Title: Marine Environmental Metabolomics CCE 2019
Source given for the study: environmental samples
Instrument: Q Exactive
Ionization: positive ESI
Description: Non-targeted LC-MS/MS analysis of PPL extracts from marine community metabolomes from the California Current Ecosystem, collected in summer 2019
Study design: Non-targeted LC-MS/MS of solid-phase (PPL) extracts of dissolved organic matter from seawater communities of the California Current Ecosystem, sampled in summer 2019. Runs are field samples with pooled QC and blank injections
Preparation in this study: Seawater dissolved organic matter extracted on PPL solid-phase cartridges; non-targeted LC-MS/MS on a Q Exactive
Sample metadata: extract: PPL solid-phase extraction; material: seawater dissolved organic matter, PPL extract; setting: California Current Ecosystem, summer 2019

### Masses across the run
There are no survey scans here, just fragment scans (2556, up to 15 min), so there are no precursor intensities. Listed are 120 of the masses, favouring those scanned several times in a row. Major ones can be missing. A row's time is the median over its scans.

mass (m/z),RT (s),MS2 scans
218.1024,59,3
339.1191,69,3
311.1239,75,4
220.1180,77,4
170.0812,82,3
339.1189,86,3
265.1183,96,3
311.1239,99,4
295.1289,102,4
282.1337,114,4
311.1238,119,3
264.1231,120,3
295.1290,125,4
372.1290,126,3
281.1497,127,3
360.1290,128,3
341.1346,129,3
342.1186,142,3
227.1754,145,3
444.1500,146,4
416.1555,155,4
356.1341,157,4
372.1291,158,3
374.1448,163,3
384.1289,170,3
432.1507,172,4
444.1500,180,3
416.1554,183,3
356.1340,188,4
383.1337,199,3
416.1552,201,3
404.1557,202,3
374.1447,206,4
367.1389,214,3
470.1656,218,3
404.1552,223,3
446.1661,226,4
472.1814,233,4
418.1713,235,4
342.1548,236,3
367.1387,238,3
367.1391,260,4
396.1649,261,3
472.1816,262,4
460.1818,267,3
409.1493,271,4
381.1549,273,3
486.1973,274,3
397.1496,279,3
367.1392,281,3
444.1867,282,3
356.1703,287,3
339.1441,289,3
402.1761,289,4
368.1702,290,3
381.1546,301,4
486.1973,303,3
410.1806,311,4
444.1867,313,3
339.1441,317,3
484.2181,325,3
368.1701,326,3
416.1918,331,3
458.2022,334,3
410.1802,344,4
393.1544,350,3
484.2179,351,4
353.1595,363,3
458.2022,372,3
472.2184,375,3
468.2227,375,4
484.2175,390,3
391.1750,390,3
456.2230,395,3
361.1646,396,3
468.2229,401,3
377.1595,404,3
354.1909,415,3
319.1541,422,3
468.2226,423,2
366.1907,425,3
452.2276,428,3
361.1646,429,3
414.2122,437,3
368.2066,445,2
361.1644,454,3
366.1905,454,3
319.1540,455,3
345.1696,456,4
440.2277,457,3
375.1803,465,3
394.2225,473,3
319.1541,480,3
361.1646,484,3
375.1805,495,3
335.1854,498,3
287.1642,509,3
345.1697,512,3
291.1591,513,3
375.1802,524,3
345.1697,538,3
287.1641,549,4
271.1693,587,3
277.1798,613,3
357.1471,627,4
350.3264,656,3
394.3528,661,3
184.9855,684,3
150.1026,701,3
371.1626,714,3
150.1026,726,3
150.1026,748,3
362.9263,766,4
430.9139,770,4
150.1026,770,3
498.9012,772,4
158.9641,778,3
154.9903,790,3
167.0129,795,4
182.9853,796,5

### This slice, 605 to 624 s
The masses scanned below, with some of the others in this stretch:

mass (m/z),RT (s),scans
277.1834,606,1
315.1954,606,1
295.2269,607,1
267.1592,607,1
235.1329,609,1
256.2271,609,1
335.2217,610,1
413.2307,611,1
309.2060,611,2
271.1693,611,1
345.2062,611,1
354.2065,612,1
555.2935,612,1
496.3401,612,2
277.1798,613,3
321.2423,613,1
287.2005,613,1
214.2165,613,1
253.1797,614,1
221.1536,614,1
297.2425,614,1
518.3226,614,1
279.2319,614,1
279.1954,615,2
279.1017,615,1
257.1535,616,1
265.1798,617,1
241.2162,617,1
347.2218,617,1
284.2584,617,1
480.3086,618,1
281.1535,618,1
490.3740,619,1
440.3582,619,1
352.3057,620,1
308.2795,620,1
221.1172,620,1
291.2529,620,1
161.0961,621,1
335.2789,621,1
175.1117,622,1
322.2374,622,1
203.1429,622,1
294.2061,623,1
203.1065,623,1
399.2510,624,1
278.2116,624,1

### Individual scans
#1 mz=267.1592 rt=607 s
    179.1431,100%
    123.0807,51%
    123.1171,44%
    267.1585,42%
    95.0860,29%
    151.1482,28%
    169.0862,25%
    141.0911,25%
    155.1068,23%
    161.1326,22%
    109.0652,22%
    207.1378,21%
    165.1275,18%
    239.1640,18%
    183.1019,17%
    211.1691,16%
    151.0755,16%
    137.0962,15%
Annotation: Ion formula C15H23O4+; adduct and structure open.
Peak formulas, by exact mass: m/z 267.1585 C15H23O4+ precursor | m/z 239.1640 C14H23O3+ loss of CO | m/z 211.1691 C13H23O2+ loss of C2O2 | m/z 207.1378 C13H19O2+ loss of C2H4O2 | m/z 183.1019 C10H15O3+ loss of C5H8O | m/z 179.1431 C12H19O+ loss of C3H4O3 | m/z 169.0862 C9H13O3+ loss of C6H10O | m/z 165.1275 C11H17O+ | m/z 161.1326 C12H17+ | m/z 155.1068 C9H15O2+ | m/z 151.1482 C11H19+ | m/z 151.0755 C9H11O2+ | m/z 141.0911 C8H13O2+ | m/z 137.0962 C9H13O+ | m/z 123.1171 C9H15+ | m/z 123.0807 C8H11O+ | m/z 109.0652 C7H9O+ | m/z 95.0860 C7H11+

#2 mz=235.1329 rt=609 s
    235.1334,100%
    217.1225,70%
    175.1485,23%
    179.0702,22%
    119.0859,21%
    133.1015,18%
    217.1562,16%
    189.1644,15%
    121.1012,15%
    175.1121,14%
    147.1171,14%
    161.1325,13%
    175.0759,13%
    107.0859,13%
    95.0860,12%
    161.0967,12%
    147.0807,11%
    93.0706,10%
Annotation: Likely formula C14H18O3 ([M+H]+, ion C14H19O3+).
Peak formulas, by exact mass: m/z 235.1334 C14H19O3+ precursor | m/z 217.1225 C14H17O2+ loss of H2O | m/z 179.0702 C10H11O3+ loss of C4H8 | m/z 175.1121 C12H15O+ loss of C2H4O2 | m/z 175.0759 C11H11O2+ loss of C3H8O | m/z 161.1325 C12H17+ loss of C2H2O3 | m/z 161.0967 C11H13O+ loss of C3H6O2 | m/z 147.1171 C11H15+ loss of C3H4O3 | m/z 147.0807 C10H11O+ loss of C4H8O2 | m/z 133.1015 C10H13+ | m/z 121.1012 C9H13+ | m/z 119.0859 C9H11+ | m/z 107.0859 C8H11+ | m/z 95.0860 C7H11+ | m/z 93.0706 C7H9+

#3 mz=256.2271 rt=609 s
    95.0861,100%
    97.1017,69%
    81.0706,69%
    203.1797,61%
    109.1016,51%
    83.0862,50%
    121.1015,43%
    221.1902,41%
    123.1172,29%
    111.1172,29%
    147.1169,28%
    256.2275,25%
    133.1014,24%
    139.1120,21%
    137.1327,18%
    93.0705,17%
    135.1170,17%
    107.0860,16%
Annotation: Ion formula C15H30NO2+; adduct and structure open.
Peak formulas, by exact mass: m/z 256.2275 C15H30NO2+ precursor | m/z 221.1902 C15H25O+ loss of H2O + NH3 | m/z 203.1797 C15H23+ loss of 2 H2O + NH3 | m/z 139.1120 C9H15O+ | m/z 137.1327 C10H17+ | m/z 135.1170 C10H15+ | m/z 133.1014 C10H13+ | m/z 123.1172 C9H15+ | m/z 121.1015 C9H13+ | m/z 111.1172 C8H15+ | m/z 109.1016 C8H13+ | m/z 107.0860 C8H11+ | m/z 97.1017 C7H13+ | m/z 95.0861 C7H11+ | m/z 93.0705 C7H9+ | m/z 83.0862 C6H11+ | m/z 81.0706 C6H9+

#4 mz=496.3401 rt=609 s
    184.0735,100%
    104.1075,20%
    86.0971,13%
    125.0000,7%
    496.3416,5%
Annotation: lysophosphatidylcholine; LPC 16:0; C24H50NO7P; [M+H]+.
Peak formulas, by exact mass: m/z 496.3416 C24H51NO7P+ precursor | m/z 184.0735 C5H15NO4P+ | m/z 125.0000 C2H6O4P+ | m/z 104.1075 C5H14NO+ | m/z 86.0971 C5H12N+

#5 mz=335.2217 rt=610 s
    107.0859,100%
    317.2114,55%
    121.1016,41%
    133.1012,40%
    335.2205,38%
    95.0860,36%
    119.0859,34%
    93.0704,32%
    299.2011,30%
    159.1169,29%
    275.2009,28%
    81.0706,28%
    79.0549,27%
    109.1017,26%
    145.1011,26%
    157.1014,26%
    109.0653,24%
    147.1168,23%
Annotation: Likely formula C20H30O4 ([M+H]+, ion C20H31O4+).
Peak formulas, by exact mass: m/z 335.2205 C20H31O4+ precursor | m/z 317.2114 C20H29O3+ loss of H2O | m/z 299.2011 C20H27O2+ loss of 2 H2O | m/z 275.2009 C18H27O2+ loss of C2H4O2 | m/z 159.1169 C12H15+ | m/z 147.1168 C11H15+ | m/z 133.1012 C10H13+ | m/z 121.1016 C9H13+ | m/z 119.0859 C9H11+ | m/z 109.1017 C8H13+ | m/z 109.0653 C7H9O+ | m/z 107.0859 C8H11+ | m/z 95.0860 C7H11+ | m/z 93.0704 C7H9+ | m/z 81.0706 C6H9+ | m/z 79.0549 C6H7+

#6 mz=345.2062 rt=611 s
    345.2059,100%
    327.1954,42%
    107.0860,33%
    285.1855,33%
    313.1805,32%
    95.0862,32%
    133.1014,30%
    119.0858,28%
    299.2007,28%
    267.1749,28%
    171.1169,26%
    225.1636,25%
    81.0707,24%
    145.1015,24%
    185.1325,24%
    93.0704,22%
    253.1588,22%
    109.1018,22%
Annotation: Ion formula C21H29O4+; adduct and structure open.
Peak formulas, by exact mass: m/z 345.2059 C21H29O4+ precursor | m/z 327.1954 C21H27O3+ loss of H2O | m/z 313.1805 C20H25O3+ loss of CH4O | m/z 299.2007 C20H27O2+ loss of CH2O2 | m/z 285.1855 C19H25O2+ loss of C2H4O2 | m/z 267.1749 C19H23O+ loss of C2H6O3 | m/z 253.1588 C18H21O+ loss of C3H8O3 | m/z 225.1636 C17H21+ | m/z 185.1325 C14H17+ | m/z 171.1169 C13H15+ | m/z 133.1014 C10H13+ | m/z 119.0858 C9H11+ | m/z 109.1018 C8H13+ | m/z 107.0860 C8H11+ | m/z 95.0862 C7H11+ | m/z 93.0704 C7H9+ | m/z 81.0707 C6H9+

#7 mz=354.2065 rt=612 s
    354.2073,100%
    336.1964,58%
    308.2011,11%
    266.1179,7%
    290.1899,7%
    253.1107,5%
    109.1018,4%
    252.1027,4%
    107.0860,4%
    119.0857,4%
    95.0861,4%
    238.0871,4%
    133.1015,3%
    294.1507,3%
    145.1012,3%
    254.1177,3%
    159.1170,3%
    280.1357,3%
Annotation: Ion formula C22H28NO3+; adduct and structure open.
Peak formulas, by exact mass: m/z 354.2073 C22H28NO3+ precursor | m/z 336.1964 C22H26NO2+ loss of H2O | m/z 308.2011 C21H26NO+ loss of CH2O2 | m/z 294.1507 C19H20NO2+ loss of C3H8O | m/z 266.1179 C17H16NO2+ loss of C5H12O | m/z 254.1177 C16H16NO2+ | m/z 252.1027 C16H14NO2+ | m/z 238.0871 C15H12NO2+ | m/z 159.1170 C12H15+ | m/z 133.1015 C10H13+ | m/z 119.0857 C9H11+ | m/z 109.1018 C8H13+ | m/z 107.0860 C8H11+ | m/z 95.0861 C7H11+

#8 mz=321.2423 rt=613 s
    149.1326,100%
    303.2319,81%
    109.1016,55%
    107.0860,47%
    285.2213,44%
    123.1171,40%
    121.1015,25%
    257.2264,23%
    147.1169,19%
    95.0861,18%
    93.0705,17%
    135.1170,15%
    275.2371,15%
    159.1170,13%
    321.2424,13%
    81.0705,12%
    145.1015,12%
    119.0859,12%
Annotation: Ion formula C20H33O3+; adduct and structure open. Class: Prenol lipids.
Peak formulas, by exact mass: m/z 321.2424 C20H33O3+ precursor | m/z 303.2319 C20H31O2+ loss of H2O | m/z 285.2213 C20H29O+ loss of 2 H2O | m/z 275.2371 C19H31O+ loss of CH2O2 | m/z 257.2264 C19H29+ loss of CH2O2 + H2O | m/z 159.1170 C12H15+ | m/z 149.1326 C11H17+ | m/z 147.1169 C11H15+ | m/z 135.1170 C10H15+ | m/z 123.1171 C9H15+ | m/z 121.1015 C9H13+ | m/z 119.0859 C9H11+ | m/z 109.1016 C8H13+ | m/z 107.0860 C8H11+ | m/z 95.0861 C7H11+ | m/z 93.0705 C7H9+ | m/z 81.0705 C6H9+

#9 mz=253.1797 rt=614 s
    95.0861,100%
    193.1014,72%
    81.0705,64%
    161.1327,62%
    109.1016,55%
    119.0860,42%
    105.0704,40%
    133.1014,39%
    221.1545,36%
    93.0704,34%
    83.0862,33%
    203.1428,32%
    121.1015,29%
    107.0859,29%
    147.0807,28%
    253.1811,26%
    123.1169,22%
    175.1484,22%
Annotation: Ion formula C15H25O3+; adduct and structure open.
Peak formulas, by exact mass: m/z 253.1811 C15H25O3+ precursor | m/z 221.1545 C14H21O2+ loss of CH4O | m/z 203.1428 C14H19O+ | m/z 175.1484 C13H19+ loss of C2H6O3 | m/z 161.1327 C12H17+ loss of C3H8O3 | m/z 133.1014 C10H13+ | m/z 123.1169 C9H15+ | m/z 121.1015 C9H13+ | m/z 119.0860 C9H11+ | m/z 109.1016 C8H13+ | m/z 107.0859 C8H11+ | m/z 105.0704 C8H9+ | m/z 95.0861 C7H11+ | m/z 93.0704 C7H9+ | m/z 83.0862 C6H11+ | m/z 81.0705 C6H9+

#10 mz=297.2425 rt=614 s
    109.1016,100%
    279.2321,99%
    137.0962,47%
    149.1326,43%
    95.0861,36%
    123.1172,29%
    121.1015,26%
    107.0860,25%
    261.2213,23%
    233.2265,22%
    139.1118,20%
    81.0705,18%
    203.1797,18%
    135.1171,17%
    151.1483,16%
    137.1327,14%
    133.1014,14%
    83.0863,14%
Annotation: Likely formula C18H32O3 ([M+H]+, ion C18H33O3+).
Peak formulas, by exact mass: m/z 279.2321 C18H31O2+ loss of H2O | m/z 261.2213 C18H29O+ loss of 2 H2O | m/z 233.2265 C17H29+ loss of CH2O2 + H2O | m/z 203.1797 C15H23+ | m/z 151.1483 C11H19+ | m/z 149.1326 C11H17+ | m/z 139.1118 C9H15O+ | m/z 137.1327 C10H17+ | m/z 137.0962 C9H13O+ | m/z 135.1171 C10H15+ | m/z 133.1014 C10H13+ | m/z 123.1172 C9H15+ | m/z 121.1015 C9H13+ | m/z 109.1016 C8H13+ | m/z 107.0860 C8H11+ | m/z 95.0861 C7H11+ | m/z 83.0863 C6H11+ | m/z 81.0705 C6H9+

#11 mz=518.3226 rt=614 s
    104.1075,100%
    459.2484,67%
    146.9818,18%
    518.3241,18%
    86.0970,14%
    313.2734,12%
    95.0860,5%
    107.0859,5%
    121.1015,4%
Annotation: Comes out with scan 4, and the two masses fit one molecule, C24H50NO7P, as [M+H]+ there and [M+Na]+ here. Tentative: LPC 16:0 (C24H50NO7P, [M+Na]+). (lysophosphatidylcholine).
Peak formulas, by exact mass: m/z 518.3241 C24H50NNaO7P+ precursor | m/z 459.2484 C21H41NaO7P+ loss of C3H9N | m/z 146.9818 C2H5NaO4P+ | m/z 104.1075 C5H14NO+ | m/z 95.0860 C7H11+ | m/z 86.0970 C5H12N+

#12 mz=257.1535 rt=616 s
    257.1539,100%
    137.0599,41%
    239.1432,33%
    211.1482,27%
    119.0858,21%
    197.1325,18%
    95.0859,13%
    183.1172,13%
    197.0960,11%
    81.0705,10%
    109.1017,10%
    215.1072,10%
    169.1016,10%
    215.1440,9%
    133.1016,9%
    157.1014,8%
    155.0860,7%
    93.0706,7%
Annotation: Ion formula C17H21O2+; adduct and structure open.
Peak formulas, by exact mass: m/z 257.1539 C17H21O2+ precursor | m/z 239.1432 C17H19O+ loss of H2O | m/z 215.1440 C15H19O+ loss of C2H2O | m/z 215.1072 C14H15O2+ loss of C3H6 | m/z 211.1482 C16H19+ loss of CH2O2 | m/z 197.1325 C15H17+ loss of C2H4O2 | m/z 197.0960 C14H13O+ loss of C3H8O | m/z 183.1172 C14H15+ loss of C3H6O2 | m/z 169.1016 C13H13+ loss of C4H8O2 | m/z 155.0860 C12H11+ | m/z 137.0599 C8H9O2+ | m/z 133.1016 C10H13+ | m/z 119.0858 C9H11+ | m/z 109.1017 C8H13+ | m/z 95.0859 C7H11+ | m/z 93.0706 C7H9+ | m/z 81.0705 C6H9+

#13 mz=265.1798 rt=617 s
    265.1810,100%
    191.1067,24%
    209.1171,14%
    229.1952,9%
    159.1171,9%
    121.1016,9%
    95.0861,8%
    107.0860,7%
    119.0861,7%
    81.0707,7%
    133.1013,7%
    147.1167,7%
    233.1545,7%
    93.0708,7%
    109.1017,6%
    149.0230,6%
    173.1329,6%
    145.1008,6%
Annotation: Ion formula C16H25O3+; adduct and structure open.
Peak formulas, by exact mass: m/z 265.1810 C16H25O3+ precursor | m/z 233.1545 C15H21O2+ loss of CH4O | m/z 209.1171 C12H17O3+ loss of C4H8 | m/z 191.1067 C12H15O2+ loss of C4H10O | m/z 173.1329 C13H17+ loss of C3H8O3 | m/z 159.1171 C12H15+ | m/z 147.1167 C11H15+ | m/z 133.1013 C10H13+ | m/z 121.1016 C9H13+ | m/z 119.0861 C9H11+ | m/z 109.1017 C8H13+ | m/z 107.0860 C8H11+ | m/z 95.0861 C7H11+ | m/z 93.0708 C7H9+ | m/z 81.0707 C6H9+

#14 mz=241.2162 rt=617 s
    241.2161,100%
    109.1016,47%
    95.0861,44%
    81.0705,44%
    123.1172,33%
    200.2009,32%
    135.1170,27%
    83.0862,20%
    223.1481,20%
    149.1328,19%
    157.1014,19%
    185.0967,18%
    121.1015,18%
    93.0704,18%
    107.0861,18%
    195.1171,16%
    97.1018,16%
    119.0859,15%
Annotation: Ion formula C15H29O2+; adduct and structure open.
Structure candidates for C15H28O2 [M+H]+, most likely first: CC(C)(O)C1CCC2(C)CCCC(C)(O)C2C1, p=0.07 | Investienol, CC(CO)C1CCC(C)(O)C2CCC(C)C2C1, p=0.06 | CC1CCC(C)(O)C2CC(C(C)(C)O)CCC12, p=0.06 | CC1CCCC2(C)CCC(C(C)(C)O)C2C1O, p=0.05 | none of these, p=0.76
Peak formulas, by exact mass: m/z 241.2161 C15H29O2+ precursor | m/z 123.1172 C9H15+ | m/z 121.1015 C9H13+ | m/z 119.0859 C9H11+ | m/z 109.1016 C8H13+ | m/z 107.0861 C8H11+ | m/z 97.1018 C7H13+ | m/z 95.0861 C7H11+ | m/z 93.0704 C7H9+ | m/z 83.0862 C6H11+ | m/z 81.0705 C6H9+

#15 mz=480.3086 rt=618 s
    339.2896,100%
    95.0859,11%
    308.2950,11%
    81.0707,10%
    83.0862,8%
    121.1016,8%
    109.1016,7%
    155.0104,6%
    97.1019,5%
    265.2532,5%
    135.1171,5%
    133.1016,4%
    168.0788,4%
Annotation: Level 3: LPE 18:1 | C23H46NO7P | [M+H]+.
Peak formulas, by exact mass: m/z 339.2896 C21H39O3+ | m/z 308.2950 C20H38NO+ | m/z 265.2532 C18H33O+ | m/z 168.0788 C5H15NO3P+ | m/z 155.0104 C3H8O5P+ | m/z 135.1171 C10H15+ | m/z 133.1016 C10H13+ | m/z 121.1016 C9H13+ | m/z 109.1016 C8H13+ | m/z 97.1019 C7H13+ | m/z 95.0859 C7H11+ | m/z 83.0862 C6H11+ | m/z 81.0707 C6H9+

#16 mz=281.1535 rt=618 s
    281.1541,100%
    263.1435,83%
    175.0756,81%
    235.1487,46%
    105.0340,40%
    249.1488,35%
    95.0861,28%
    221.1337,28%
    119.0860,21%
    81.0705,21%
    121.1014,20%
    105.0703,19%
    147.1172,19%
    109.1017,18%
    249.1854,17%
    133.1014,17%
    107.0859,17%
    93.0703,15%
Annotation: Ion formula C19H21O2+; adduct and structure open.
Peak formulas, by exact mass: m/z 281.1541 C19H21O2+ precursor | m/z 263.1435 C19H19O+ loss of H2O | m/z 235.1487 C18H19+ loss of CH2O2 | m/z 221.1337 C17H17+ loss of C2H4O2 | m/z 175.0756 C11H11O2+ | m/z 147.1172 C11H15+ | m/z 133.1014 C10H13+ | m/z 121.1014 C9H13+ | m/z 119.0860 C9H11+ | m/z 109.1017 C8H13+ | m/z 107.0859 C8H11+ | m/z 105.0703 C8H9+ | m/z 105.0340 C7H5O+ | m/z 95.0861 C7H11+ | m/z 93.0703 C7H9+ | m/z 81.0705 C6H9+

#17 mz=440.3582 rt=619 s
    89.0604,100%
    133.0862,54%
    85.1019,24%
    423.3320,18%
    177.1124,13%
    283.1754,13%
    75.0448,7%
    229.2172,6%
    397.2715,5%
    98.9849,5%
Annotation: Likely formula C22H46O7 ([M+NH4]+, ion C22H50NO7+). Class: Organooxygen compounds.
Structure candidates for C22H46O7 [M+NH4]+, most likely first: CCCCCCCCCCOCCOCCOCCOCCOCCOCCO, p=0.45 | CC(C)CCCCCCCOCCOCCOCCOCCOCCOCCO, p=0.06 | none of these, p=0.49
Peak formulas, by exact mass: m/z 423.3320 C22H47O7+ loss of NH3 | m/z 283.1754 C12H27O7+ | m/z 229.2172 C14H29O2+ | m/z 177.1124 C8H17O4+ | m/z 133.0862 C6H13O3+ | m/z 89.0604 C4H9O2+ | m/z 85.1019 C6H13+ | m/z 75.0448 C3H7O2+

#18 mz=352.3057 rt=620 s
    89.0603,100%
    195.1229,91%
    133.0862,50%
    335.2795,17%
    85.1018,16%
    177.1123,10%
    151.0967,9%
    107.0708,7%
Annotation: Likely formula C18H38O5 ([M+NH4]+, ion C18H42NO5+). Class: Organooxygen compounds.
Structure candidates for C18H38O5 [M+NH4]+, most likely first: 2-[2-[2-(2-decoxyethoxy)ethoxy]ethoxy]ethanol, CCCCCCCCCCOCCOCCOCCOCCO, p=0.37 | 2-[2-[2-[2-(8-methylnonoxy)ethoxy]ethoxy]ethoxy]ethanol, CC(C)CCCCCCCOCCOCCOCCOCCO, p=0.05 | none of these, p=0.58
Peak formulas, by exact mass: m/z 335.2795 C18H39O5+ loss of NH3 | m/z 195.1229 C8H19O5+ | m/z 151.0967 C6H15O4+ | m/z 107.0708 C4H11O3+ | m/z 85.1018 C6H13+

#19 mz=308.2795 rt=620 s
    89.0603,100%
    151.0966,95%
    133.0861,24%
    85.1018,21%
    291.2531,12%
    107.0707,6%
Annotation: Tentatively 2-[2-(2-decoxyethoxy)ethoxy]ethanol, CCCCCCCCCCOCCOCCOCCO or a related isomer (C16H34O4, [M+NH4]+). Class: Organooxygen compounds.
Peak formulas, by exact mass: m/z 291.2531 C16H35O4+ loss of NH3 | m/z 151.0966 C6H15O4+ | m/z 107.0707 C4H11O3+ | m/z 85.1018 C6H13+

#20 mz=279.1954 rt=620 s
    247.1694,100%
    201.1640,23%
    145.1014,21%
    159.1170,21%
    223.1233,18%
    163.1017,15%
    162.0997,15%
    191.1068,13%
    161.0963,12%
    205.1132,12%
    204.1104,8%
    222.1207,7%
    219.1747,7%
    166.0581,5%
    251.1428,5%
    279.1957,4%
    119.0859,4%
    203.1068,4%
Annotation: Ion formula C17H27O3+; adduct and structure open.
Peak formulas, by exact mass: m/z 279.1957 C17H27O3+ precursor | m/z 247.1694 C16H23O2+ loss of CH4O | m/z 219.1747 C15H23O+ loss of C2H4O2 | m/z 201.1640 C15H21+ loss of C2H6O3 | m/z 191.1068 C12H15O2+ loss of C5H12O | m/z 161.0963 C11H13O+ | m/z 159.1170 C12H15+ | m/z 119.0859 C9H11+

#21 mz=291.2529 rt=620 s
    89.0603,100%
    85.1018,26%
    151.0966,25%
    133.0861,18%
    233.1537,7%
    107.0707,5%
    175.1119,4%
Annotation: Comes out with scan 19, and together they fit one molecule, C16H34O4, as [M+NH4]+ there and [M+H]+ here. So this ion is probably C16H35O4+.
Peak formulas, by exact mass: m/z 151.0966 C6H15O4+ | m/z 107.0707 C4H11O3+ | m/z 85.1018 C6H13+

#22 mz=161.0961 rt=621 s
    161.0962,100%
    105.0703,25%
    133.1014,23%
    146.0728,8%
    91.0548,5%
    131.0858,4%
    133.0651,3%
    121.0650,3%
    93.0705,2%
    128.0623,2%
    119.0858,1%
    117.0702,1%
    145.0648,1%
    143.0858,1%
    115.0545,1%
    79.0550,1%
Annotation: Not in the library, but it fragments like 4-Phenyl-3-buten-2-one (CC(=O)C=Cc1ccccc1) offset by +14.0157 = +CH2. 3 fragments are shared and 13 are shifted. Likely C11H12O, observed as [M+H]+. Likely change: one more CH2 (methylated form or homolog). Treat the relationship as a lead only.
Peak formulas, by exact mass: m/z 161.0962 C11H13O+ precursor | m/z 146.0728 C10H10O+• | m/z 145.0648 C10H9O+ loss of CH4 | m/z 143.0858 C11H11+ loss of H2O | m/z 133.1014 C10H13+ loss of CO | m/z 131.0858 C10H11+ loss of CH2O | m/z 121.0650 C8H9O+ loss of C3H4 | m/z 119.0858 C9H11+ loss of C2H2O | m/z 117.0702 C9H9+ loss of C2H4O | m/z 115.0545 C9H7+ loss of C2H6O | m/z 105.0703 C8H9+ loss of C3H4O | m/z 93.0705 C7H9+ loss of C4H4O | m/z 91.0548 C7H7+ loss of C4H6O | m/z 79.0550 C6H7+ loss of C5H6O

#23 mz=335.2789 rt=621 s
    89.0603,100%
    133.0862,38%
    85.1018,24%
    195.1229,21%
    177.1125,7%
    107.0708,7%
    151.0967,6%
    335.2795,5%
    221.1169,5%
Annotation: Elutes with scan 18, and together they fit one molecule, C18H38O5, as [M+NH4]+ there and [M+H]+ here. That would make the ion C18H39O5+.
Peak formulas, by exact mass: m/z 335.2795 C18H39O5+ precursor | m/z 195.1229 C8H19O5+ | m/z 151.0967 C6H15O4+ | m/z 107.0708 C4H11O3+ | m/z 85.1018 C6H13+

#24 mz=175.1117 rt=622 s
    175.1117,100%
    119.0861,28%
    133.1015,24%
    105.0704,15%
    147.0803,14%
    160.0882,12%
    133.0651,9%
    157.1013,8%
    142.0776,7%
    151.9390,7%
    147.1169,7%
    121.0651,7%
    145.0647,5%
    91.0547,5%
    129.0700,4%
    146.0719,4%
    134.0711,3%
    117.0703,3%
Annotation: Ion formula C12H15O+; adduct and structure open.
Peak formulas, by exact mass: m/z 175.1117 C12H15O+ precursor | m/z 160.0882 C11H12O+• | m/z 147.1169 C11H15+ loss of CO | m/z 147.0803 C10H11O+ loss of C2H4 | m/z 145.0647 C10H9O+ loss of C2H6 | m/z 142.0776 C11H10+• | m/z 133.1015 C10H13+ loss of C2H2O | m/z 133.0651 C9H9O+ loss of C3H6 | m/z 129.0700 C10H9+ loss of C2H6O | m/z 121.0651 C8H9O+ loss of C4H6 | m/z 119.0861 C9H11+ loss of C3H4O | m/z 117.0703 C9H9+ loss of C3H6O | m/z 105.0704 C8H9+ loss of C4H6O | m/z 91.0547 C7H7+ loss of C5H8O

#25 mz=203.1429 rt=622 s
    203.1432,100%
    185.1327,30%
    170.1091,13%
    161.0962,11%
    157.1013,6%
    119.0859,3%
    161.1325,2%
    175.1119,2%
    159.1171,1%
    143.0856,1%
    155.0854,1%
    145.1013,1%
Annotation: Ion formula C14H19O+; adduct and structure open.
Peak formulas, by exact mass: m/z 203.1432 C14H19O+ precursor | m/z 185.1327 C14H17+ loss of H2O | m/z 175.1119 C12H15O+ loss of C2H4 | m/z 170.1091 C13H14+• | m/z 161.1325 C12H17+ loss of C2H2O | m/z 161.0962 C11H13O+ loss of C3H6 | m/z 159.1171 C12H15+ loss of C2H4O | m/z 155.0854 C12H11+ | m/z 143.0856 C11H11+ loss of C3H8O | m/z 119.0859 C9H11+ loss of C5H8O

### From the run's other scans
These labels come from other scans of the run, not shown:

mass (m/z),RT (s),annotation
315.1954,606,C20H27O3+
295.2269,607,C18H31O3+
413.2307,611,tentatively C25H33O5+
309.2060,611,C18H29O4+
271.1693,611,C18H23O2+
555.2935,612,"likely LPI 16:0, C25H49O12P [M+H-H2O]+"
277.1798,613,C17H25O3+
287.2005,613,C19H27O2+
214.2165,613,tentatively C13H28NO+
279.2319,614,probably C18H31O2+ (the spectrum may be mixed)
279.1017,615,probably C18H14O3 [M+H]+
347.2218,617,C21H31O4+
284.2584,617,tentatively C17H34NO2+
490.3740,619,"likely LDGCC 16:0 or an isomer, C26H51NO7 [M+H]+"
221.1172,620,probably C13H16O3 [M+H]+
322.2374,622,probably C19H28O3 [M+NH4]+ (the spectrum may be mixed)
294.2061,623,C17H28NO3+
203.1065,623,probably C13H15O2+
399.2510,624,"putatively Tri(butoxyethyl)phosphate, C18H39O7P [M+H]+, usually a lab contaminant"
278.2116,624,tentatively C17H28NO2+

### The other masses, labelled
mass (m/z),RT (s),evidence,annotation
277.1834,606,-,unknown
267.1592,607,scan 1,C15H23O4+
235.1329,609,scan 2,probably C14H18O3 [M+H]+
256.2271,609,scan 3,C15H30NO2+
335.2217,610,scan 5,probably C20H30O4 [M+H]+
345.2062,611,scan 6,C21H29O4+
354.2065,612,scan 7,C22H28NO3+
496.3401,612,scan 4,"LPC 16:0, C24H50NO7P [M+H]+"
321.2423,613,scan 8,C20H33O3+
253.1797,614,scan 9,C15H25O3+
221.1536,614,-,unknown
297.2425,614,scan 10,probably C18H32O3 [M+H]+
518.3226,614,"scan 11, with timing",probably [M+Na]+ of the molecule that gives 496.3401 (LPC 16:0)
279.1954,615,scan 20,C17H27O3+
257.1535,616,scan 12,C17H21O2+
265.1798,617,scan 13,C16H25O3+
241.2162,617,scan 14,C15H29O2+
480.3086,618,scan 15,"LPE 18:1, C23H46NO7P [M+H]+"
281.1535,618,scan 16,C19H21O2+
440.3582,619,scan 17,probably C22H46O7 [M+NH4]+
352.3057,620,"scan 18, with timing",probably [M+NH4]+ of the molecule that gives 335.2789 (C18H38O5)
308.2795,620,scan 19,"tentatively 2-[2-(2-decoxyethoxy)ethoxy]ethanol or an isomer, C16H34O4 [M+NH4]+, usually a lab contaminant"
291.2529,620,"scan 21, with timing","probably [M+H]+ of the molecule that gives 308.2795 (tentatively 2-[2-(2-decoxyethoxy)ethoxy]ethanol or an isomer), usually a lab contaminant"
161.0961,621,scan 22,probably C11H12O [M+H]+
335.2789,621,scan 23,probably C18H38O5 [M+H]+
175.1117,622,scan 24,C12H15O+
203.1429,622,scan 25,C14H19O+

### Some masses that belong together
- At 612 s, 2 masses probably come from one molecule, LPC 16:0 (C24H50NO7P): 496.3401 [M+H]+ and 518.3226 [M+Na]+.
- At 620 s, 2 masses probably come from one molecule, tentatively 2-[2-(2-decoxyethoxy)ethoxy]ethanol or an isomer (C16H34O4), usually a lab contaminant: 308.2795 [M+NH4]+ and 291.2529 [M+H]+.
- At 621 s, 2 masses probably come from one molecule, C18H38O5: 335.2789 [M+H]+ and 352.3057 [M+NH4]+.